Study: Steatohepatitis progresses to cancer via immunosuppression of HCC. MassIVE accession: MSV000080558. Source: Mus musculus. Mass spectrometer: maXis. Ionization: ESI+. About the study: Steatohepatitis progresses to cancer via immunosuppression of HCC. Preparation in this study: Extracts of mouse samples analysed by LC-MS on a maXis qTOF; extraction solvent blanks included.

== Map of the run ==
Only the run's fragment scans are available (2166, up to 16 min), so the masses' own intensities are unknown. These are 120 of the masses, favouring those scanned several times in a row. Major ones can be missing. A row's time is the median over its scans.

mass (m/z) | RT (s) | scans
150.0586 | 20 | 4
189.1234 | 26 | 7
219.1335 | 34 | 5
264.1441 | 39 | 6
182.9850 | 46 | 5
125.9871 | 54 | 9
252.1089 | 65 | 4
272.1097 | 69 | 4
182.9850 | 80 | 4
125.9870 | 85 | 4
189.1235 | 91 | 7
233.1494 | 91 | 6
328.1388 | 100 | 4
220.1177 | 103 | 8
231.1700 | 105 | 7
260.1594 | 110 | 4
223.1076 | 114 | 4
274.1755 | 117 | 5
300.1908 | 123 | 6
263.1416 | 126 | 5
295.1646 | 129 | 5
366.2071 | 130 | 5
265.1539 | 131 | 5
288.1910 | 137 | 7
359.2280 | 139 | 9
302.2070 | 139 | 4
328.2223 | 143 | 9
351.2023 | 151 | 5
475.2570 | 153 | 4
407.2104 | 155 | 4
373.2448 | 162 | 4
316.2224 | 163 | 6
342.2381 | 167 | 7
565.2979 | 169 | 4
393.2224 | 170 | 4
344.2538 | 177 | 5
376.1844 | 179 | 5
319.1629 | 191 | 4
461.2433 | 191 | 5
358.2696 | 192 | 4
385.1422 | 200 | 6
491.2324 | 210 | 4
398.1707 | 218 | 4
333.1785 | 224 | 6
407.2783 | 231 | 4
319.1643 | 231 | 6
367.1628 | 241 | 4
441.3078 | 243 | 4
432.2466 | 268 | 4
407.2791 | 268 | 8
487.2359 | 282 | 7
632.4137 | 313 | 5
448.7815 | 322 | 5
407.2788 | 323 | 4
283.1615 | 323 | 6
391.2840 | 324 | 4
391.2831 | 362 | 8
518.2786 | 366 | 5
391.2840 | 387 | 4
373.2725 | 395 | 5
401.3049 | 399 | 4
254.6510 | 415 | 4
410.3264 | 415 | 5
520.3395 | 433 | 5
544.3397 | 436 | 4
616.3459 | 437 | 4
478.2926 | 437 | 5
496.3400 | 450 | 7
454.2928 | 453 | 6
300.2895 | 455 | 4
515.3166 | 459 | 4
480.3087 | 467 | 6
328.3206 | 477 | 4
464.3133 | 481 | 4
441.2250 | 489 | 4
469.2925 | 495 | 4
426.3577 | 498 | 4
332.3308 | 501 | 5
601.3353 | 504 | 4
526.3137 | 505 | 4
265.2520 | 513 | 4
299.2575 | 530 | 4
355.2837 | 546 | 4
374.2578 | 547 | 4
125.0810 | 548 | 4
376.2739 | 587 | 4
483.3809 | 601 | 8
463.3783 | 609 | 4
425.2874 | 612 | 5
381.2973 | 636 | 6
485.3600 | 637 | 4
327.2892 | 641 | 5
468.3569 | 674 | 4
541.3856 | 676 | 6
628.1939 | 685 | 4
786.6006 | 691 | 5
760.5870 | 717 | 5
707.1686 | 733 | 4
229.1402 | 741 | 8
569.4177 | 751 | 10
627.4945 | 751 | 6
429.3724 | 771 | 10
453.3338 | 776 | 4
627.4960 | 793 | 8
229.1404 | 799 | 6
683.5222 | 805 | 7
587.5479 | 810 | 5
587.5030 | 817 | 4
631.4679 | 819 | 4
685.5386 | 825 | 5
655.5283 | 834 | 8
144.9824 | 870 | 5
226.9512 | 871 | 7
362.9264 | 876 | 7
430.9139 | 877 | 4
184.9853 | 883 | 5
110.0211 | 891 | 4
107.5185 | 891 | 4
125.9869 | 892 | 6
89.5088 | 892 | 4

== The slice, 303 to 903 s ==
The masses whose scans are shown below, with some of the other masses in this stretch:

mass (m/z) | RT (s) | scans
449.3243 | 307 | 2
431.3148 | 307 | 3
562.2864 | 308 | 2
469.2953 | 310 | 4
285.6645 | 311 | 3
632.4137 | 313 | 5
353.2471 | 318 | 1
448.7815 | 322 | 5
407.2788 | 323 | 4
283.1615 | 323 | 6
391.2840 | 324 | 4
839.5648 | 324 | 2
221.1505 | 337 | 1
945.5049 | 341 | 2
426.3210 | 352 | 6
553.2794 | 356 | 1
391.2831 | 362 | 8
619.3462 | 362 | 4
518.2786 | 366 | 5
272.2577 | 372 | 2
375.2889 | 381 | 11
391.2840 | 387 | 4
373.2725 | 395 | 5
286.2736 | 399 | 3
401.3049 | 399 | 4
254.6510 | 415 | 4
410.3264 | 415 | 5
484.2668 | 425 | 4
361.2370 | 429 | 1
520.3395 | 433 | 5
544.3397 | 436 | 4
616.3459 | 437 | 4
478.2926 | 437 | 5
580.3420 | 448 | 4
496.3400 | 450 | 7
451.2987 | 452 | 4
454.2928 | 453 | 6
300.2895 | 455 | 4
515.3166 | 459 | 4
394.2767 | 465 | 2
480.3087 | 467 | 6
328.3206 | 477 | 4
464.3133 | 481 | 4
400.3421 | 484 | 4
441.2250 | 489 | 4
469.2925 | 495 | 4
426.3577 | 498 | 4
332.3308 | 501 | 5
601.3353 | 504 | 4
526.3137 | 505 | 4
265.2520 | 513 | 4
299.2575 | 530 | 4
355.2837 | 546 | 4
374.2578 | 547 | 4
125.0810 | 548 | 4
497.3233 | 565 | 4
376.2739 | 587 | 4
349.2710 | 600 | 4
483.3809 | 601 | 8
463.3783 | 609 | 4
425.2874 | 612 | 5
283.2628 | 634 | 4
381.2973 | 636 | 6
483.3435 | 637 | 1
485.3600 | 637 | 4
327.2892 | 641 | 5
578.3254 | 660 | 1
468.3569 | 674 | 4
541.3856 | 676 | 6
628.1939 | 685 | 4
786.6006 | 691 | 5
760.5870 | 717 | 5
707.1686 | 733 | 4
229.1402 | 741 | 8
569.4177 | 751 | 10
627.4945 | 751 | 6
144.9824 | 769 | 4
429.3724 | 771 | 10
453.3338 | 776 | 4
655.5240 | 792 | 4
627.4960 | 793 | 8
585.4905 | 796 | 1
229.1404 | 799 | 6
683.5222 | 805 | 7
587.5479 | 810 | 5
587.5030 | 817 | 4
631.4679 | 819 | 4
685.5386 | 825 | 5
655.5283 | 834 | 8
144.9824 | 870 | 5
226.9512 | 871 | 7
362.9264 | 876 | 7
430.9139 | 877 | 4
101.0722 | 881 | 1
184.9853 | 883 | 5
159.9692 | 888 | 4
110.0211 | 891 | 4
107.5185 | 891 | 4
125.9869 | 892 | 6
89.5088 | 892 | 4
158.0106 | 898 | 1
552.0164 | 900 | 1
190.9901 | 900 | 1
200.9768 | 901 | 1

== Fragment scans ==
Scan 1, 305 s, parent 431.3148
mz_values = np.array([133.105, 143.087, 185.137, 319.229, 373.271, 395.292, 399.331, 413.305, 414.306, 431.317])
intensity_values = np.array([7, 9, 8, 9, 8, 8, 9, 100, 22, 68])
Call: The ion is C27H43O4+.
Assigned peaks:
413.305 = C27H41O3+ (H2O lost)
431.317 = C27H43O4+ (precursor)

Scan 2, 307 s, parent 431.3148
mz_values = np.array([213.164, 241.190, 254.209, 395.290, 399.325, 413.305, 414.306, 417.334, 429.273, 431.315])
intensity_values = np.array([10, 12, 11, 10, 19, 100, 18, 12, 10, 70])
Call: The ion is C27H43O4+.
Assigned peaks:
213.164 = C16H21+
413.305 = C27H41O3+ (H2O lost)
431.315 = C27H43O4+ (precursor)

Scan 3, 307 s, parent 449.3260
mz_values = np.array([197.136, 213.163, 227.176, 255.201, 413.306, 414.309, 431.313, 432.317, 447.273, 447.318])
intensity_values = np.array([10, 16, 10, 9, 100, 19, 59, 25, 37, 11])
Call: The ion is C27H45O5+.

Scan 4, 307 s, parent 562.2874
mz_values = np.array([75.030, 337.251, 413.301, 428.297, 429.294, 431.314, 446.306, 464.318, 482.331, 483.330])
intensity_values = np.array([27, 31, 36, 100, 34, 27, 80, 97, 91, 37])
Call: Tentative composition C27H48NO7S2+.
Assigned peaks:
464.318 = C27H46NO3S+ (H2O4S lost)
482.331 = C27H48NO4S+ (SO3 lost)
483.330 = C27H47O7+ (HNS2 lost)

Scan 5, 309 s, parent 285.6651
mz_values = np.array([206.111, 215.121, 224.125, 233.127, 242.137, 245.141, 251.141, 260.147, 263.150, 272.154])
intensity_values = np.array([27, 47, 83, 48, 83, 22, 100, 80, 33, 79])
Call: No confident match or formula.

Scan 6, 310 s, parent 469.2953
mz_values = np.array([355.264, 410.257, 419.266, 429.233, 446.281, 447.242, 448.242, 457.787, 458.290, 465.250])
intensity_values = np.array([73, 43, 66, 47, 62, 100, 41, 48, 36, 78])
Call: No annotation.

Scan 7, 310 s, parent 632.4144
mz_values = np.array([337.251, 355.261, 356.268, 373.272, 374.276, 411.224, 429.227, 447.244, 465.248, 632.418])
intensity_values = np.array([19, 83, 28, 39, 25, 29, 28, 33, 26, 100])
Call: Tentative composition C36H58NO8+. A better scan would help confirm this.

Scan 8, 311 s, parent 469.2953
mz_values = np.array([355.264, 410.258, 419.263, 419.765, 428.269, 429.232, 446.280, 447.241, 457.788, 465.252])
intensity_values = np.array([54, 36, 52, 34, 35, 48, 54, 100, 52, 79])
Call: Unassigned.

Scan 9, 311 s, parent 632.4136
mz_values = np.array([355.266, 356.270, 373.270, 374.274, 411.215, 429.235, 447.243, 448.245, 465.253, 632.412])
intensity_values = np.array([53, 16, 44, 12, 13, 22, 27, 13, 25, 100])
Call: Tentative composition C36H58NO8+. A better scan would help confirm this.

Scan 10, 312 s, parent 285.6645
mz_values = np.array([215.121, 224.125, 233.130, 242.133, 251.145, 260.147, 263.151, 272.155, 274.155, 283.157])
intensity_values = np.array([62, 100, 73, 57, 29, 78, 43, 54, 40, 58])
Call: Not annotated.

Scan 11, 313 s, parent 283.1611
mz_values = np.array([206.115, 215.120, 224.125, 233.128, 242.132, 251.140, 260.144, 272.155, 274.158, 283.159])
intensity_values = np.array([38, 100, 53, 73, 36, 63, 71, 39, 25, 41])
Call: Tentative composition C12H24N2NaO4+. A better scan would help confirm this. Much of the strong signal is not assigned to this ion.

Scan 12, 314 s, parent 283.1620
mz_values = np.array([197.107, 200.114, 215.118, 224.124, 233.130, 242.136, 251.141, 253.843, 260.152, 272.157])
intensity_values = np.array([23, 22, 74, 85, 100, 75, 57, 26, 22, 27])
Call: Tentative composition C12H24N2NaO4+. A better scan would help confirm this. Much of the strong signal is not assigned to this ion.

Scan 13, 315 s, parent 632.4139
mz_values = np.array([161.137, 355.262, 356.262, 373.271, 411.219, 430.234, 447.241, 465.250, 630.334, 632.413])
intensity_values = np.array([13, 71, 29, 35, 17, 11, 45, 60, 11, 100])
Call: Tentative composition C36H58NO8+. A better scan would help confirm this.

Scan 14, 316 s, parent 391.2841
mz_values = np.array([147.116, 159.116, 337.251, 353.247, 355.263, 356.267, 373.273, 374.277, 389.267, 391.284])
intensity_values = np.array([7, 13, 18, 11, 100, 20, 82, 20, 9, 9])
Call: The ion is C24H39O4+.
Assigned peaks:
147.116 = C11H15+
159.116 = C12H15+
337.251 = C24H33O+ (3 H2O lost)
355.263 = C24H35O2+ (2 H2O lost)
373.273 = C24H37O3+ (H2O lost)
391.284 = C24H39O4+ (precursor)

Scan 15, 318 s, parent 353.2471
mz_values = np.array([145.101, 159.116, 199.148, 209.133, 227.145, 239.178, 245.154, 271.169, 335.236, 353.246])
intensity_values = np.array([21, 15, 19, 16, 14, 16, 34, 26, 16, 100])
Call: The ion is C24H33O2+.
Assigned peaks:
145.101 = C11H13+
159.116 = C12H15+
199.148 = C15H19+
209.133 = C16H17+
245.154 = C16H21O2+
271.169 = C18H23O2+ (C6H10 lost)
335.236 = C24H31O+ (H2O lost)
353.246 = C24H33O2+ (precursor)

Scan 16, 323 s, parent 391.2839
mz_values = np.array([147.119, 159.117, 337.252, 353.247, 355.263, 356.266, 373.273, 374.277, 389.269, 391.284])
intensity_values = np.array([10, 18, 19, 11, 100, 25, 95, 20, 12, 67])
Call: The ion is C24H39O4+. Class: Steroids and steroid derivatives.
Assigned peaks:
159.117 = C12H15+
337.252 = C24H33O+ (3 H2O lost)
355.263 = C24H35O2+ (2 H2O lost)
373.273 = C24H37O3+ (H2O lost)
391.284 = C24H39O4+ (precursor)

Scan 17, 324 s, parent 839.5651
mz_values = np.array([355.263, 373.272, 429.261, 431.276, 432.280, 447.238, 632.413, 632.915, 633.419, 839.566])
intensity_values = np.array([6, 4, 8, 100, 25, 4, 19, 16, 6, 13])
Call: The ion is C48H80NaO10+. Class: Steroids and steroid derivatives.
Assigned peaks:
355.263 = C24H35O2+
373.272 = C22H38NaO3+
429.261 = C24H38NaO5+
431.276 = C24H40NaO5+
447.238 = C25H35O7+
839.566 = C48H80NaO10+ (precursor)

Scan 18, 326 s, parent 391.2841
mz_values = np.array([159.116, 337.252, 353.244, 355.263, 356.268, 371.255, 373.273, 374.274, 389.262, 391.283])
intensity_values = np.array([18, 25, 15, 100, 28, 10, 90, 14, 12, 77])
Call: [M+H]+ of C24H38O4. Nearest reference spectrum 3a,7k-chenodeoxy-cholic-acid, CC(CCC(=O)O)C1CCC2C3C(=O)CC4CC(O)CCC4(C)C3CCC12C; the fit is partial, so an isomer is as likely.
Assigned peaks:
159.116 = C12H15+
337.252 = C24H33O+ (3 H2O lost)
355.263 = C24H35O2+ (2 H2O lost)
373.273 = C24H37O3+ (H2O lost)
391.283 = C24H39O4+ (precursor)

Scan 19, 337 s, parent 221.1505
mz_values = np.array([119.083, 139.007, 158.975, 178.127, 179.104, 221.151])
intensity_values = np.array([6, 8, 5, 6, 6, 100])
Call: Tentative composition C12H22NaO2+.

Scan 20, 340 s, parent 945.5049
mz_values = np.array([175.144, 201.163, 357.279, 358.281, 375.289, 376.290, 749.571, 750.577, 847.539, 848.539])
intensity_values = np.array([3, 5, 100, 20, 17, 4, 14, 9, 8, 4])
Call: The ion is C48H81O14S2+. Class: Steroids and steroid derivatives.
Assigned peaks:
201.163 = C15H21+
357.279 = C24H37O2+
375.289 = C24H39O3+
749.571 = C45H81O6S+
847.539 = C48H79O10S+ (H2O4S lost)

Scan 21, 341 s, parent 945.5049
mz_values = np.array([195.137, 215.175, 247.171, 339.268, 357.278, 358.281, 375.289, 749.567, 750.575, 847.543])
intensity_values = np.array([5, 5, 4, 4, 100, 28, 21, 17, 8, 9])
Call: The ion is C48H81O14S2+. Class: Steroids and steroid derivatives.
Assigned peaks:
195.137 = C12H19O2+
339.268 = C24H35O+
357.278 = C24H37O2+
375.289 = C24H39O3+
847.543 = C48H79O10S+ (H2O4S lost)

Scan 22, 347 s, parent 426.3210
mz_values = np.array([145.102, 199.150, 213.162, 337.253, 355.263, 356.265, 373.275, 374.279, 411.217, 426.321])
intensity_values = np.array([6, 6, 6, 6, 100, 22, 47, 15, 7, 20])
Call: Neutral formula C24H40O5 ([M+NH4]+); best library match cholic acid, SMILES C1C2C(C(O)CC3CC(O)CCC32C)C2CCC(C(C)CCC(=O)O)C2(C)C1O.
Assigned peaks:
145.102 = C11H13+
337.253 = C24H33O+
355.263 = C24H35O2+
373.275 = C24H37O3+ (2 H2O + NH3 lost)
426.321 = C24H44NO5+ (precursor)

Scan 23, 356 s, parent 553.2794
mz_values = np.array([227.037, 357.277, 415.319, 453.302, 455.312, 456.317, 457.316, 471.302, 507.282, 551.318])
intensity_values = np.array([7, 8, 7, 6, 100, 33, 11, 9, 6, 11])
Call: The ion is C27H46NaO8S+.
Assigned peaks:
227.037 = C10H11O4S+
357.277 = C22H38NaO2+
415.319 = C25H44NaO3+
455.312 = C27H44NaO4+ (H2O4S lost)

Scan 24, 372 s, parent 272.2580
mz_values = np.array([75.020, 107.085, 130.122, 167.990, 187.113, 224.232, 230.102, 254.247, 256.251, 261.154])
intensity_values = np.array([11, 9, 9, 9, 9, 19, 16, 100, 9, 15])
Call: The ion is C16H34NO2+.
Assigned peaks:
107.085 = C8H11+
130.122 = C7H16NO+
254.247 = C16H32NO+ (H2O lost)

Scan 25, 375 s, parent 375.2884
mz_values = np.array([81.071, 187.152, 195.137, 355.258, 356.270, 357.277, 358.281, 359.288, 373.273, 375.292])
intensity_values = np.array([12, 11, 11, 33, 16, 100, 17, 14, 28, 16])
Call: The ion is C24H39O3+.
Assigned peaks:
195.137 = C12H19O2+
356.270 = C24H36O2+•
357.277 = C24H37O2+ (H2O lost)
375.292 = C24H39O3+ (precursor)

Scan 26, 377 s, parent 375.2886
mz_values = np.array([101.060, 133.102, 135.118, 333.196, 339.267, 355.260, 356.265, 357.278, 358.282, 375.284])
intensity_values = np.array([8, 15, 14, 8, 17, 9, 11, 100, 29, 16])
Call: The ion is C24H39O3+.
Assigned peaks:
101.060 = C5H9O2+
135.118 = C10H15+
339.267 = C24H35O+ (2 H2O lost)
357.278 = C24H37O2+ (H2O lost)

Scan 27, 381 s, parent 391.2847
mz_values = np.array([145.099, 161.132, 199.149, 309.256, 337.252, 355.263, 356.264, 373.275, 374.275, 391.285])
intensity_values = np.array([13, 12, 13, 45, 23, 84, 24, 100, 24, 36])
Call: Formula C24H38O4, ion [M+H]+. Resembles 12-Ketolithocholic acid (CC(CCC(=O)O)C1CCC2C3CCC4CC(O)CCC4(C)C3CC(=O)C12C) but not peak for peak; possibly an isomer.
Assigned peaks:
161.132 = C12H17+
199.149 = C15H19+
309.256 = C23H33+
337.252 = C24H33O+ (3 H2O lost)
355.263 = C24H35O2+ (2 H2O lost)
373.275 = C24H37O3+ (H2O lost)
391.285 = C24H39O4+ (precursor)

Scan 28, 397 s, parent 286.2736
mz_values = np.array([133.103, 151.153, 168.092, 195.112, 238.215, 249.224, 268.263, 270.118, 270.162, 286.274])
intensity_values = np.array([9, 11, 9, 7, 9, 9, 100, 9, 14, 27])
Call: The ion is C17H36NO2+.
Assigned peaks:
268.263 = C17H34NO+ (H2O lost)
286.274 = C17H36NO2+ (precursor)

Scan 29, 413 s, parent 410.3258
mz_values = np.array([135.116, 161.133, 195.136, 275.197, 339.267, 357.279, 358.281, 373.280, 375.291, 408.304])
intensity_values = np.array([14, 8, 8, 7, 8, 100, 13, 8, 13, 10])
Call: The ion is C24H44NO4+. Class: Steroids and steroid derivatives.
Assigned peaks:
135.116 = C10H15+
161.133 = C12H17+
339.267 = C24H35O+
357.279 = C24H37O2+ (2 H2O + NH3 lost)
375.291 = C24H39O3+ (H2O + NH3 lost)
Ranked candidates for C24H40O4 [M+NH4]+:
Hyodeoxycholic acid, CC(CCC(=O)O)C1CCC2C3CC(O)C4CC(O)CCC4(C)C3CCC12C 0.07
Deoxycholic acid, CC(CCC(=O)O)C1CCC2C3CCC4CC(O)CCC4(C)C3CC(O)C12C 0.04
Isodeoxycholic acid, CC(CCC(=O)O)C1CCC2C3C(O)CC4CCCCC4(C)C3CC(O)C12C 0.04
CC(CC(=O)O)C1CCC2C3CC(O)CC4CC(O)CCC4(C)C3CCC12C 0.03
none of these 0.82

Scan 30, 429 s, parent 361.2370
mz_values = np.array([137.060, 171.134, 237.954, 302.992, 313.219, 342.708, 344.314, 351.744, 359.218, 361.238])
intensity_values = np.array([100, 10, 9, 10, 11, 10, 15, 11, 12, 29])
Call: The ion is C22H33O4+.
Assigned peaks:
137.060 = C8H9O2+
361.238 = C22H33O4+ (precursor)

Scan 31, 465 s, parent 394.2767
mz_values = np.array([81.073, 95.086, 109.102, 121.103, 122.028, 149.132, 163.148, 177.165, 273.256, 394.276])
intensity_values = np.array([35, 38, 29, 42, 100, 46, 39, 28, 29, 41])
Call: Likely formula C23H39NO2S ([M+H]+, ion C23H40NO2S+). Class: Prenol lipids.
Assigned peaks:
95.086 = C7H11+
109.102 = C8H13+
122.028 = C3H8NO2S+
149.132 = C11H17+
163.148 = C12H19+
177.165 = C13H21+
394.276 = C23H40NO2S+ (precursor)
Ranked candidates for C23H39NO2S [M+H]+:
S-geranylgeranyl-cysteine, CC(C)=CCCC(C)=CCCC(C)=CCCC(C)=CCSCC(N)C(=O)O 0.45
CC(C)=CCCC(C)=CCC(C=C(C)CCC=C(C)C)SCC(N)C(=O)O 0.06
CC(C)=CCCC(C)=CCCC(C)=CCCC(C)=CCNC(CS)C(=O)O 0.06
none of these 0.43

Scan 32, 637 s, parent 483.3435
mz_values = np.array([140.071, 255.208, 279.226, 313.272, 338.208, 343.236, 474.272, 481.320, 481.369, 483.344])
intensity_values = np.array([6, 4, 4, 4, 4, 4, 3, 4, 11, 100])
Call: Small ions: 140.071 C7H10NO2+.

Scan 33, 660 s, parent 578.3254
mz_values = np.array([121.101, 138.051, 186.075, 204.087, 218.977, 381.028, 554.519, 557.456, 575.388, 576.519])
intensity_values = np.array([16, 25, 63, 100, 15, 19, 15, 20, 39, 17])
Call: Small ions: 121.101 C9H13+.

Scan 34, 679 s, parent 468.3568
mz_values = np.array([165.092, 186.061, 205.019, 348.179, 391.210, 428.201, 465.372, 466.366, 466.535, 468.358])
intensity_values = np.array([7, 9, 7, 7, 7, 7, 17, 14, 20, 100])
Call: Small ions: 165.092 C10H13O2+.

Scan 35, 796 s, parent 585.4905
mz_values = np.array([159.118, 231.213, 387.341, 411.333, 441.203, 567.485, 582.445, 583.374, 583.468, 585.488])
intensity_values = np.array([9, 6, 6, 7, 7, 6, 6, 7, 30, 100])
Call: Tentative composition C38H65O4+. A better scan would help confirm this.

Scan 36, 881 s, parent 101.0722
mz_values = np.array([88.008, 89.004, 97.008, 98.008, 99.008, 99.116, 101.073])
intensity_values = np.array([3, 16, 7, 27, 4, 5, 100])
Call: No annotation.

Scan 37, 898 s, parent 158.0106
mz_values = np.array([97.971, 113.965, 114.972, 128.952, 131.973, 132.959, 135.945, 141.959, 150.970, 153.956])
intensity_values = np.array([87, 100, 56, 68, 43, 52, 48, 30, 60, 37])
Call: Reads as inorganic or metal-containing ion.

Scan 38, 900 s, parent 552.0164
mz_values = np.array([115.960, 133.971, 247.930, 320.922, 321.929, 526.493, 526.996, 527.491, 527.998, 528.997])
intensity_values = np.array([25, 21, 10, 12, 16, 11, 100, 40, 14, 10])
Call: Reads as inorganic or metal-containing ion.

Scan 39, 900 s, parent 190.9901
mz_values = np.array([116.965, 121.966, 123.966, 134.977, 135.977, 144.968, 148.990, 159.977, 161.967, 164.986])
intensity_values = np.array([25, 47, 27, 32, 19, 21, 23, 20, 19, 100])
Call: Reads as inorganic or metal-containing ion.

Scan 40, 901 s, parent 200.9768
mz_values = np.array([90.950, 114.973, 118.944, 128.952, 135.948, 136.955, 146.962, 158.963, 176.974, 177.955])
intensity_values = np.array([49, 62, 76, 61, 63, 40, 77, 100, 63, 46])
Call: Reads as inorganic or metal-containing ion.

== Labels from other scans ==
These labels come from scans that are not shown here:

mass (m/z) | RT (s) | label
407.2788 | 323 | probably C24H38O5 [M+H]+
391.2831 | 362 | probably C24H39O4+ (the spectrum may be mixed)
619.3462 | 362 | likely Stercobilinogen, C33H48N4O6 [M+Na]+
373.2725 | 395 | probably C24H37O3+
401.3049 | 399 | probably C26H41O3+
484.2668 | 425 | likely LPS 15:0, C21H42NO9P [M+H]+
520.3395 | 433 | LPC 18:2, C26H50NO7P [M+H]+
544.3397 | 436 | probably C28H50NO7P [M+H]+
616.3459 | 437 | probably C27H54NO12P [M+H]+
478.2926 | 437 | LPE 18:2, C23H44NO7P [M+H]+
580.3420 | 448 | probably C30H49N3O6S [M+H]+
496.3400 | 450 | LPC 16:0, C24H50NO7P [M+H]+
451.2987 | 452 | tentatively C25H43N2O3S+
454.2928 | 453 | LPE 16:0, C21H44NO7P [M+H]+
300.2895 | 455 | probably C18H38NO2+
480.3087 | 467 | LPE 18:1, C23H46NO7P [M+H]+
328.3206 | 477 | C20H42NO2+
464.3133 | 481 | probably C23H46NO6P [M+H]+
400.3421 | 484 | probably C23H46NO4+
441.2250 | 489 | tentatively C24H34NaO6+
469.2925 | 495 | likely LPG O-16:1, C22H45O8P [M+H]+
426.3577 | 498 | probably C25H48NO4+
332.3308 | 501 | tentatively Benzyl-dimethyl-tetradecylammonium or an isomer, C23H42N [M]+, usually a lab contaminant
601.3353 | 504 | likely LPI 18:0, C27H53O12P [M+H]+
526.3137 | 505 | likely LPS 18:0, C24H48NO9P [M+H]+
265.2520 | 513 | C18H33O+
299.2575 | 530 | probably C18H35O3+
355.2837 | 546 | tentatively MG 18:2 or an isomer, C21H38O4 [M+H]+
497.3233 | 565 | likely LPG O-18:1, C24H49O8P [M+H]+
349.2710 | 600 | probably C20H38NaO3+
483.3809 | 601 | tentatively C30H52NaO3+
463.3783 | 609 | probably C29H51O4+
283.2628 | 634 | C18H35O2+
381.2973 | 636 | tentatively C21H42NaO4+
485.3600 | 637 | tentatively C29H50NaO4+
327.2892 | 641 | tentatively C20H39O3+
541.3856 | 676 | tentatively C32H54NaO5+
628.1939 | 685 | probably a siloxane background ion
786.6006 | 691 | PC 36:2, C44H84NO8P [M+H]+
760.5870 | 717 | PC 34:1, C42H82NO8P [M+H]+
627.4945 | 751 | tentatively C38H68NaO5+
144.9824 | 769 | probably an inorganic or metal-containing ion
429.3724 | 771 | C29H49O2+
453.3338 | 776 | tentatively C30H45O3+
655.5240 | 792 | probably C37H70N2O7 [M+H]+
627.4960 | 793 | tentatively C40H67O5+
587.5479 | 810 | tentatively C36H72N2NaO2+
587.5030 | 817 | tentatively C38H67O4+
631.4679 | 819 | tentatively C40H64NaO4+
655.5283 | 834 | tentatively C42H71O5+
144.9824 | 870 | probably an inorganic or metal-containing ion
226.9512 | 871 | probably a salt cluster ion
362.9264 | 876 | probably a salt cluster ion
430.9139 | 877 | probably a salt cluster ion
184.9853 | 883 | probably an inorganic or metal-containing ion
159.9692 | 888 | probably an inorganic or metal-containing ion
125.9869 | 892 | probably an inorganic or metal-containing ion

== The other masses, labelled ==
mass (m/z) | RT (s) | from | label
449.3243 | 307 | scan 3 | probably C27H45O5+
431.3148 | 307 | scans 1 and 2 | C27H43O4+
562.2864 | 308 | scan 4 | tentatively C27H48NO7S2+
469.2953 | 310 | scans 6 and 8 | not assigned
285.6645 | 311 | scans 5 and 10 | not assigned
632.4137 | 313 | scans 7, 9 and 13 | tentatively C36H58NO8+
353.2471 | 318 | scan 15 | C24H33O2+
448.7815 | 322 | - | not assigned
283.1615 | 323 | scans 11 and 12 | tentatively C12H24N2NaO4+ (the spectrum may be mixed)
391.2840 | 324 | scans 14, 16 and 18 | tentatively 3a,7k-chenodeoxy-cholic-acid or an isomer, C24H38O4 [M+H]+
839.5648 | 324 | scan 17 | C48H80NaO10+
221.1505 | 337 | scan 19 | tentatively C12H22NaO2+
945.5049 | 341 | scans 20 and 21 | C48H81O14S2+
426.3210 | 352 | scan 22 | putatively cholic acid, C24H40O5 [M+NH4]+
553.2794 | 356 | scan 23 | C27H46NaO8S+
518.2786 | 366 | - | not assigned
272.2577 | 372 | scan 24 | C16H34NO2+
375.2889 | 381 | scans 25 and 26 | C24H39O3+
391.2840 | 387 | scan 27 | tentatively 12-Ketolithocholic acid or an isomer, C24H38O4 [M+H]+
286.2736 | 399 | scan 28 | C17H36NO2+
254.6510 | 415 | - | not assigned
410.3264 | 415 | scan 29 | C24H44NO4+
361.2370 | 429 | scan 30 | C22H33O4+
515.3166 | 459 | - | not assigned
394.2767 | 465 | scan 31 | probably C23H39NO2S [M+H]+
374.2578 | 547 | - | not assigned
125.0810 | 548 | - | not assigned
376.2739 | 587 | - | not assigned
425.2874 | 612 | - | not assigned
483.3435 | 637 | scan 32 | not assigned
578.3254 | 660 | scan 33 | not assigned
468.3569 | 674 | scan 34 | not assigned
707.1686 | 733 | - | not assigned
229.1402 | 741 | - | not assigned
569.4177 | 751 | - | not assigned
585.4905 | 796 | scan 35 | tentatively C38H65O4+
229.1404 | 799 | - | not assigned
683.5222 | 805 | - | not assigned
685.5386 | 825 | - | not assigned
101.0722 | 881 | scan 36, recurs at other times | not assigned (perhaps background, or a peak's tail)
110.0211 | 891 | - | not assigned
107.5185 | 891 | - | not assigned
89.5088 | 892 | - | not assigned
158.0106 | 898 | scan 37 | probably an inorganic or metal-containing ion
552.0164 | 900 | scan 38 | probably an inorganic or metal-containing ion
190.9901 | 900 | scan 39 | probably an inorganic or metal-containing ion
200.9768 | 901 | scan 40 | probably an inorganic or metal-containing ion